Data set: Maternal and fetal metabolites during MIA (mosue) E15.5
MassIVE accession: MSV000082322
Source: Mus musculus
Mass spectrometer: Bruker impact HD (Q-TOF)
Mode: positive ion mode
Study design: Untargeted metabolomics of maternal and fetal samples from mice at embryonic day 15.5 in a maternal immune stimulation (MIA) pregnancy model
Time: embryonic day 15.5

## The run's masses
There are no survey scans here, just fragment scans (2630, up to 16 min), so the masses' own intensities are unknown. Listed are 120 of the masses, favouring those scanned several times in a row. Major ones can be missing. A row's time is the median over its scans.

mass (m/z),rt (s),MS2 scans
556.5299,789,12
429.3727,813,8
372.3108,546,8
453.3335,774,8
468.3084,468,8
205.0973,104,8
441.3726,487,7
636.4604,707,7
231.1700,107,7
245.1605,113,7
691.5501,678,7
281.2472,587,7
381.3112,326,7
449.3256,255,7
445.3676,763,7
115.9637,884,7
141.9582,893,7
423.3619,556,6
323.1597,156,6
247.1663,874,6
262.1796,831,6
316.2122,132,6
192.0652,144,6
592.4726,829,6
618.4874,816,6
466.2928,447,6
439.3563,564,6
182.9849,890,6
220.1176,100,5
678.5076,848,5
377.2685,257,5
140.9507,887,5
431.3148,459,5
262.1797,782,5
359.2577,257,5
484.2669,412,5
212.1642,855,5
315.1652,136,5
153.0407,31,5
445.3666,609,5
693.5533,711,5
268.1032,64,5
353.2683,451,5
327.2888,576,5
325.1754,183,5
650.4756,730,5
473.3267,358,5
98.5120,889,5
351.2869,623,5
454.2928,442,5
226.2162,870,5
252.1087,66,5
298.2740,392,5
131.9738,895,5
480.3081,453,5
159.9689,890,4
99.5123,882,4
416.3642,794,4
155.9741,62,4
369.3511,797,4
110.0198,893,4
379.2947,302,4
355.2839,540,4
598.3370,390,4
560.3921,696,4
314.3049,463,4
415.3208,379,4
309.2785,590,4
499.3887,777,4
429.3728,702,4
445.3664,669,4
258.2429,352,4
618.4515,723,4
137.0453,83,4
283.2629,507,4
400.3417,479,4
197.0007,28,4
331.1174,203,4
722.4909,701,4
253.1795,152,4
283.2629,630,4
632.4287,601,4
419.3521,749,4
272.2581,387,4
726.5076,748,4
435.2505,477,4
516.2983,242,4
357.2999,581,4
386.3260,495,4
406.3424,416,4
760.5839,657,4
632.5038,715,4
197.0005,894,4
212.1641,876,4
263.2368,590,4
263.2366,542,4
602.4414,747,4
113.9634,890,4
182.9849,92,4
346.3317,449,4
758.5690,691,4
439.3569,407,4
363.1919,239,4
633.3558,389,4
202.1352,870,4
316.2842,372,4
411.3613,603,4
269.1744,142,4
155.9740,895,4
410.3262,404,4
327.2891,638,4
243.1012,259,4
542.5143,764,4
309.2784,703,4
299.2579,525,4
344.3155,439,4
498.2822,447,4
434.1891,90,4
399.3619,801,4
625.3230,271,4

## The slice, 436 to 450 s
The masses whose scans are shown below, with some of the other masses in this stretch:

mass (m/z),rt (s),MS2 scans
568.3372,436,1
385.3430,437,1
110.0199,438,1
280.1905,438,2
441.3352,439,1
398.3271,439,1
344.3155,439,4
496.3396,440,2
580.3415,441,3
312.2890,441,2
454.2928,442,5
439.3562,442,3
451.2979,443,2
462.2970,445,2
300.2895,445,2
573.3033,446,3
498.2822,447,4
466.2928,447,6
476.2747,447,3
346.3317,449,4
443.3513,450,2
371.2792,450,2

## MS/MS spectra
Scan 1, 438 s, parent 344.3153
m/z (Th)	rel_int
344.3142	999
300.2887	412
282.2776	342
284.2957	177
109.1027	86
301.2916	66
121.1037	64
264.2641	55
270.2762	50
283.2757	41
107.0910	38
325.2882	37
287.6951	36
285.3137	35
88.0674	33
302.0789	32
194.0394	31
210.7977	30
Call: C20H42NO3+; most likely C20H41NO3 as [M+H]+. No structure assigned. (p = 0.86).
Fragment ions:
- m/z 282.2776 C18H36NO+ loss of C2H6O2
- m/z 285.3137 C19H41O+ loss of CHNO2
- m/z 300.2887 C18H38NO2+ loss of C2H4O
- m/z 344.3142 C20H42NO3+ precursor

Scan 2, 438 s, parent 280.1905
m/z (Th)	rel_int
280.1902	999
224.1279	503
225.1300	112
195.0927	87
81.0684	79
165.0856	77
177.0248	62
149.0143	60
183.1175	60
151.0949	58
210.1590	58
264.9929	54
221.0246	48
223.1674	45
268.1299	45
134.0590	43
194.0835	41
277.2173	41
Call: The ion is C16H26NO3+.

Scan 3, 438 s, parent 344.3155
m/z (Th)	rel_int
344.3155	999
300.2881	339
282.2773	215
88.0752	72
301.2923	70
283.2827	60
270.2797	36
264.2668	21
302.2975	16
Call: C20H42NO3+; most likely C20H41NO3 as [M+H]+. No structure assigned. (p = 0.72).
Fragment ions:
- m/z 88.0752 C4H10NO+
- m/z 300.2881 C18H38NO2+ loss of C2H4O
- m/z 344.3155 C20H42NO3+ precursor
Candidates for C20H41NO3 [M+H]+, with the chance of each:
- 4-(hydroxymethyl)-2-methyl-6-tetradecyl-1,3-oxazinan-5-ol, CCCCCCCCCCCCCCC1OC(C)NC(CO)C1O (0.10)
- none of these (0.90)

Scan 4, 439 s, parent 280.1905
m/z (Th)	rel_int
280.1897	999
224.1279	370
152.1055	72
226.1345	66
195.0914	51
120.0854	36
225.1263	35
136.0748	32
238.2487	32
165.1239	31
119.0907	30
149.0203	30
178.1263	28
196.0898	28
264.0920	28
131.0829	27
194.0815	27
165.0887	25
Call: C16H26NO3+; most likely C16H25NO3 as [M+H]+. No structure assigned. (p = 0.85).
Fragment ions:
- m/z 136.0748 C8H10NO+
- m/z 194.0815 C10H12NO3+ loss of C6H14
- m/z 224.1279 C12H18NO3+ loss of C4H8
- m/z 280.1897 C16H26NO3+ precursor
Candidates for C16H25NO3 [M+H]+, with the chance of each:
- Axomadol, COc1cccc(C2(O)CC(O)CCC2CN(C)C)c1 (0.18)
- none of these (0.82)

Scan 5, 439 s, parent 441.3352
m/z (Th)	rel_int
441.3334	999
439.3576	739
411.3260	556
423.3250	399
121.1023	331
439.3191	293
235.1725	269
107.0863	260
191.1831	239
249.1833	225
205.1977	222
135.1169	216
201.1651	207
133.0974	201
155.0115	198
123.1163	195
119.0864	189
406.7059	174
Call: Tentative composition C29H45O3+.

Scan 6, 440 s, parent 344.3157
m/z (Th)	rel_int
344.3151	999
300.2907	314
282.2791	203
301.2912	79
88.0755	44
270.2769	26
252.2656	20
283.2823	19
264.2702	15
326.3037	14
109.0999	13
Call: C20H42NO3+; most likely C20H41NO3 as [M+H]+. No structure assigned.

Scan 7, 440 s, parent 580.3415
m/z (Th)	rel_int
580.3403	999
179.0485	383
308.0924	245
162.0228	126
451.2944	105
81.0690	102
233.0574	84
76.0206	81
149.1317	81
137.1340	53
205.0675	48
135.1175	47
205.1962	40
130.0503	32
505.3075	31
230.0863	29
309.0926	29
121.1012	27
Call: Tentatively CC(C)=CCCC(C)=CCCC(C)=CCCC(C)=CCSCC(NC(=O)CCC(N)C(=O)O)C(=O)NCC(=O)O or a related isomer (C30H49N3O6S, [M+H]+). (p = 0.63). Class: Carboxylic acids and derivatives.
Fragment ions:
- m/z 76.0206 C2H6NS+
- m/z 81.0690 C6H9+
- m/z 121.1012 C9H13+
- m/z 130.0503 C5H8NO3+
- m/z 135.1175 C10H15+
- m/z 149.1317 C11H17+
- m/z 205.0675 C12H13OS+
- m/z 451.2944 C28H39N2O3+
- m/z 505.3075 C28H45N2O4S+ loss of C2H5NO2
- m/z 580.3403 C30H50N3O6S+ precursor

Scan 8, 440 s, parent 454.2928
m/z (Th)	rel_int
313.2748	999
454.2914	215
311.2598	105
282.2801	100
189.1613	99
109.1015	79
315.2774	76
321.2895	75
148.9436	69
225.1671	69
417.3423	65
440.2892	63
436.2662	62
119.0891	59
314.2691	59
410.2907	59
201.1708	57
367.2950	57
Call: Fragments are those of a lysophosphatidylethanolamine. Mass fits LPE 16:0, C21H44NO7P, as [M+H]+.
Fragment ions:
- m/z 109.1015 C8H13+
- m/z 314.2691 C18H36NO3+
- m/z 454.2914 C21H45NO7P+ precursor

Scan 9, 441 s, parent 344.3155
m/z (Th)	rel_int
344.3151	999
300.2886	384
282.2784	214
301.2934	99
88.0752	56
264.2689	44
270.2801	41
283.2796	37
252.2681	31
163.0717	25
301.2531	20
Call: C20H42NO3+; most likely C20H41NO3 as [M+H]+. No structure assigned. (p = 0.71).
Fragment ions:
- m/z 88.0752 C4H10NO+
- m/z 252.2681 C17H34N+ loss of C3H8O3
- m/z 264.2689 C18H34N+
- m/z 282.2784 C18H36NO+ loss of C2H6O2
- m/z 300.2886 C18H38NO2+ loss of C2H4O
- m/z 344.3151 C20H42NO3+ precursor
Candidates for C20H41NO3 [M+H]+, with the chance of each:
- 4-(hydroxymethyl)-2-methyl-6-tetradecyl-1,3-oxazinan-5-ol, CCCCCCCCCCCCCCC1OC(C)NC(CO)C1O (0.10)
- none of these (0.90)

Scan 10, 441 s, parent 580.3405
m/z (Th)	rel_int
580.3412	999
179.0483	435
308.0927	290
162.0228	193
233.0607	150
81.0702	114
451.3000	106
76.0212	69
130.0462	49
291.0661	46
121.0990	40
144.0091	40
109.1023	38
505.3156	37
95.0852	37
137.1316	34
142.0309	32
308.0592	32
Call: Tentatively CC(C)=CCCC(C)=CCCC(C)=CCCC(C)=CCSCC(NC(=O)CCC(N)C(=O)O)C(=O)NCC(=O)O or a related isomer (C30H49N3O6S, [M+H]+). (p = 0.64). Class: Carboxylic acids and derivatives.
Fragment ions:
- m/z 76.0212 C2H6NS+
- m/z 81.0702 C6H9+
- m/z 95.0852 C7H11+
- m/z 137.1316 C10H17+
- m/z 142.0309 C6H8NOS+
- m/z 233.0607 C11H11N3OS+•
- m/z 291.0661 C13H13N3O3S+•
- m/z 308.0592 C14H14NO5S+
- m/z 451.3000 C28H41N3S+•
- m/z 580.3412 C30H50N3O6S+ precursor

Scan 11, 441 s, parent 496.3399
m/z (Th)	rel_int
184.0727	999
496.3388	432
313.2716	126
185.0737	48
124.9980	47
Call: Tentative composition C24H51NO7P+. The call may need more than this one scan. (p = 0.62).
Fragment ions:
- m/z 184.0727 C5H15NO4P+
- m/z 496.3388 C24H51NO7P+ precursor

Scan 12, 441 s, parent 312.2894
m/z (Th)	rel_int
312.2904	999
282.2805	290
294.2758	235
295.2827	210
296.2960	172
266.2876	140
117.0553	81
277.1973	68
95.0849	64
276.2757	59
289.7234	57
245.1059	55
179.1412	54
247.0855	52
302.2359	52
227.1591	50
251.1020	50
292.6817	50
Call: Tentative composition C19H38NO2+.

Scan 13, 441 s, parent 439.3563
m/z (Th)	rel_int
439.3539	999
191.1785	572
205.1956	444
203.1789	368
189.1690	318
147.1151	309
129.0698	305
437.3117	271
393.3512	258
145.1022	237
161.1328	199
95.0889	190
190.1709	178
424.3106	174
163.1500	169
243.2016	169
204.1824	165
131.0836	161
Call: The ion is C30H47O2+. Some main peaks are unassigned, so the spectrum may be mixed.

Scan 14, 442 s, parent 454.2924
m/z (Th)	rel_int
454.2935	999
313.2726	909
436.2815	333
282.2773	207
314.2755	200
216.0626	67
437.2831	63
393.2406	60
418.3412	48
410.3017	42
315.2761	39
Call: Lipid: LPE 16:0 (C21H44NO7P, [M+H]+).
Fragment ions:
- m/z 216.0626 C5H15NO6P+
- m/z 313.2726 C19H37O3+
- m/z 393.2406 C19H38O6P+ loss of C2H7NO
- m/z 410.3017 C20H45NO5P+ loss of CO2
- m/z 436.2815 C21H43NO6P+ loss of H2O
- m/z 454.2935 C21H45NO7P+ precursor

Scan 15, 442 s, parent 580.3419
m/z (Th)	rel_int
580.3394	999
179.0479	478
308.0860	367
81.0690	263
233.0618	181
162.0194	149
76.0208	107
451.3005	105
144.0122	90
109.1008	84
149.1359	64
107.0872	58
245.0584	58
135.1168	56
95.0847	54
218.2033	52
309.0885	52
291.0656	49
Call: Tentatively CC(C)=CCCC(C)=CCCC(C)=CCCC(C)=CCSCC(NC(=O)CCC(N)C(=O)O)C(=O)NCC(=O)O or a related isomer (C30H49N3O6S, [M+H]+). (p = 0.61). Class: Carboxylic acids and derivatives.
Fragment ions:
- m/z 76.0208 C2H6NS+
- m/z 81.0690 C6H9+
- m/z 95.0847 C7H11+
- m/z 109.1008 C8H13+
- m/z 135.1168 C10H15+
- m/z 218.2033 C16H26+•
- m/z 233.0618 C13H13O2S+
- m/z 291.0656 C18H11O4+
- m/z 308.0860 C19H16O2S+•
- m/z 451.3005 C28H41N3S+•
- m/z 580.3394 C30H50N3O6S+ precursor

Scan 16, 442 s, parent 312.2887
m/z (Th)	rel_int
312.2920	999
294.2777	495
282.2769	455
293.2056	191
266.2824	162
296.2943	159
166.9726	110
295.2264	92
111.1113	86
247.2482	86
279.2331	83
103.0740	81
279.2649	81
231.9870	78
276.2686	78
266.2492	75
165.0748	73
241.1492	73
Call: Precursor loses H2O to 294.2777, CH2O to 282.2769, CH2O2 to 266.2824.

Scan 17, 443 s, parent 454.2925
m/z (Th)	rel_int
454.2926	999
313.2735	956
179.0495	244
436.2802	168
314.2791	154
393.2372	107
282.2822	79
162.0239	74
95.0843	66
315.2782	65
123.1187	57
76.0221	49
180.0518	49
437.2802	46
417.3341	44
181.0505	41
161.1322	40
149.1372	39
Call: [M+H]+ of LPE 16:0, C21H44NO7P (rule-based lipid annotation).
Fragment ions:
- m/z 161.1322 C12H17+
- m/z 313.2735 C19H37O3+
- m/z 436.2802 C21H43NO6P+ loss of H2O
- m/z 454.2926 C21H45NO7P+ precursor

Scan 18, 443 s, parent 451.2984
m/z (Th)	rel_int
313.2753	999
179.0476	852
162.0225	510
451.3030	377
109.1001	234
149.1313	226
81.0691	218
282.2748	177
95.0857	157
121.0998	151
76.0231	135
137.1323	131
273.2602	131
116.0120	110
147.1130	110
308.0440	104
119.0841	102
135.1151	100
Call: Low-mass fragments fit 147.1130 C6H15N2O2+, 137.1323 C10H17+, 95.0857 C7H11+.

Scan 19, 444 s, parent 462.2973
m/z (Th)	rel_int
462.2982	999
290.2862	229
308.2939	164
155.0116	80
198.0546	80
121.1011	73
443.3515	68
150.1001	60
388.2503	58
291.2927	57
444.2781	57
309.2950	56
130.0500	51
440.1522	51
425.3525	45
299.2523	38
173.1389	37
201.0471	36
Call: Tentative composition C23H45NO6P+.

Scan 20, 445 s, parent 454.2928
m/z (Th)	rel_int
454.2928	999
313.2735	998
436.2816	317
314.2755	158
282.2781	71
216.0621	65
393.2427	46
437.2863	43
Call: Lipid: LPE 16:0 (C21H44NO7P, [M+H]+).
Fragment ions:
- m/z 216.0621 C5H15NO6P+
- m/z 282.2781 C18H36NO+
- m/z 313.2735 C19H37O3+
- m/z 436.2816 C21H43NO6P+ loss of H2O
- m/z 454.2928 C21H45NO7P+ precursor

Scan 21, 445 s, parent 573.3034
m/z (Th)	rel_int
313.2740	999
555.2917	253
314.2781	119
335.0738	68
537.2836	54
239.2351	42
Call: Likely the lipid LPI 16:0 (C25H49O12P, [M+H]+). (p = 0.86).
Fragment ions:
- m/z 313.2740 C19H37O3+
- m/z 335.0738 C9H20O11P+
- m/z 555.2917 C25H48O11P+ loss of H2O

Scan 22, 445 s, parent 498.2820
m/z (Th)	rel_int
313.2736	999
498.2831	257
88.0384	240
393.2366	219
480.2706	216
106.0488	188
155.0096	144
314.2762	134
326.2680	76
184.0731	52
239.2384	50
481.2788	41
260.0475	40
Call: Tentatively the lipid LPS 16:0 (C22H44NO9P, [M+H]+). (p = 0.60).
Fragment ions:
- m/z 88.0384 C3H6NO2+
- m/z 106.0488 C3H8NO3+
- m/z 155.0096 C3H8O5P+
- m/z 184.0731 C5H15NO4P+
- m/z 313.2736 C19H37O3+
- m/z 326.2680 C19H36NO3+
- m/z 480.2706 C22H43NO8P+ loss of H2O
- m/z 498.2831 C22H45NO9P+ precursor

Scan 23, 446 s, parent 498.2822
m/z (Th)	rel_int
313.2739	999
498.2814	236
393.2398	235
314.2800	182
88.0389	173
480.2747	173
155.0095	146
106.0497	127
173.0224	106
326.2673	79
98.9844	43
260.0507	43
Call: Likely the lipid LPS 16:0 (C22H44NO9P, [M+H]+). (p = 0.74).
Fragment ions:
- m/z 88.0389 C3H6NO2+
- m/z 98.9844 H4O4P+
- m/z 106.0497 C3H8NO3+
- m/z 155.0095 C3H8O5P+
- m/z 313.2739 C19H37O3+
- m/z 326.2673 C19H36NO3+
- m/z 393.2398 C19H38O6P+
- m/z 498.2814 C22H45NO9P+ precursor

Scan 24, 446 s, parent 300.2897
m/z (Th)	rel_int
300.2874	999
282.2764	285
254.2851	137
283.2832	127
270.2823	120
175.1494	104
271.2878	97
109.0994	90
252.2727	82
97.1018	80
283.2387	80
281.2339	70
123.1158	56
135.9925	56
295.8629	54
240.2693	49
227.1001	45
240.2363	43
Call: Precursor loses CH2O2 to 254.2851, C2H4O2 to 240.2693.

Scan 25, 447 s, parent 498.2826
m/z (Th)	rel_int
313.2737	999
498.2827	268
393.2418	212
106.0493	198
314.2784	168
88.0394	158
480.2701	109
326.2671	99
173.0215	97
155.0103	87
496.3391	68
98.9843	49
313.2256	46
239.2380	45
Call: Likely the lipid LPS 16:0 (C22H44NO9P, [M+H]+). (p = 0.73).
Fragment ions:
- m/z 88.0394 C3H6NO2+
- m/z 98.9843 H4O4P+
- m/z 106.0493 C3H8NO3+
- m/z 155.0103 C3H8O5P+
- m/z 173.0215 C3H10O6P+
- m/z 313.2737 C19H37O3+
- m/z 480.2701 C22H43NO8P+ loss of H2O
- m/z 498.2827 C22H45NO9P+ precursor

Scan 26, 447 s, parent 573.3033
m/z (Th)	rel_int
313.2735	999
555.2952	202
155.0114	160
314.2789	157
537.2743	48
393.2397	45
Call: Likely the lipid LPI 16:0 (C25H49O12P, [M+H]+). This scan alone may not settle the call. (p = 0.83).
Fragment ions:
- m/z 313.2735 C19H37O3+
- m/z 393.2397 C19H38O6P+

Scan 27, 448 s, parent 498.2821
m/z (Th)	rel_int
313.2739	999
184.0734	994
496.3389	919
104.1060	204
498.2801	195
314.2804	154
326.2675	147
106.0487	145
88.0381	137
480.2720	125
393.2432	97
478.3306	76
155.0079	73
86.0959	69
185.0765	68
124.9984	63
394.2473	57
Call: Tentatively the lipid LPS 16:0 (C22H44NO9P, [M+H]+). (p = 0.68).
Fragment ions:
- m/z 86.0959 C5H12N+
- m/z 104.1060 C5H14NO+
- m/z 106.0487 C3H8NO3+
- m/z 184.0734 C5H15NO4P+
- m/z 313.2739 C19H37O3+
- m/z 326.2675 C19H36NO3+
- m/z 480.2720 C22H43NO8P+ loss of H2O
- m/z 498.2801 C22H45NO9P+ precursor

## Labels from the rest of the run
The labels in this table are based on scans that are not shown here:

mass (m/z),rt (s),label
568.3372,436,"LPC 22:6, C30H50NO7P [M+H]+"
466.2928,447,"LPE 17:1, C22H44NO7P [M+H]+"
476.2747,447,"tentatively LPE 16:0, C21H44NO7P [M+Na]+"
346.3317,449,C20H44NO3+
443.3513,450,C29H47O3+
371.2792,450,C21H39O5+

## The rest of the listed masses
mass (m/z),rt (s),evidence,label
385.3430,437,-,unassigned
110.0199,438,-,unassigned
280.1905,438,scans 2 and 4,probably C16H25NO3 [M+H]+
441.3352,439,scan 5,tentatively C29H45O3+
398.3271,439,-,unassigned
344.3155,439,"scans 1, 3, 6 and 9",probably C20H41NO3 [M+H]+
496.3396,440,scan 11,tentatively C24H51NO7P+
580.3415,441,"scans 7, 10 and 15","tentatively CC(C)=CCCC(C)=CCCC(C)=CCCC(C)=CCSCC(NC(=O)CCC(N)C(=O)O)C(=O)NCC(=O)O or an isomer, C30H49N3O6S [M+H]+"
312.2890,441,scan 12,tentatively C19H38NO2+
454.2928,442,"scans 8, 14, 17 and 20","LPE 16:0, C21H44NO7P [M+H]+"
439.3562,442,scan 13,probably C30H47O2+ (the spectrum may be mixed)
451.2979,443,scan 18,unassigned
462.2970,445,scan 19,tentatively C23H45NO6P+
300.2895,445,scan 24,unassigned
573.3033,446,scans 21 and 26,"likely LPI 16:0, C25H49O12P [M+H]+"
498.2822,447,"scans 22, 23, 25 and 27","likely LPS 16:0, C22H44NO9P [M+H]+"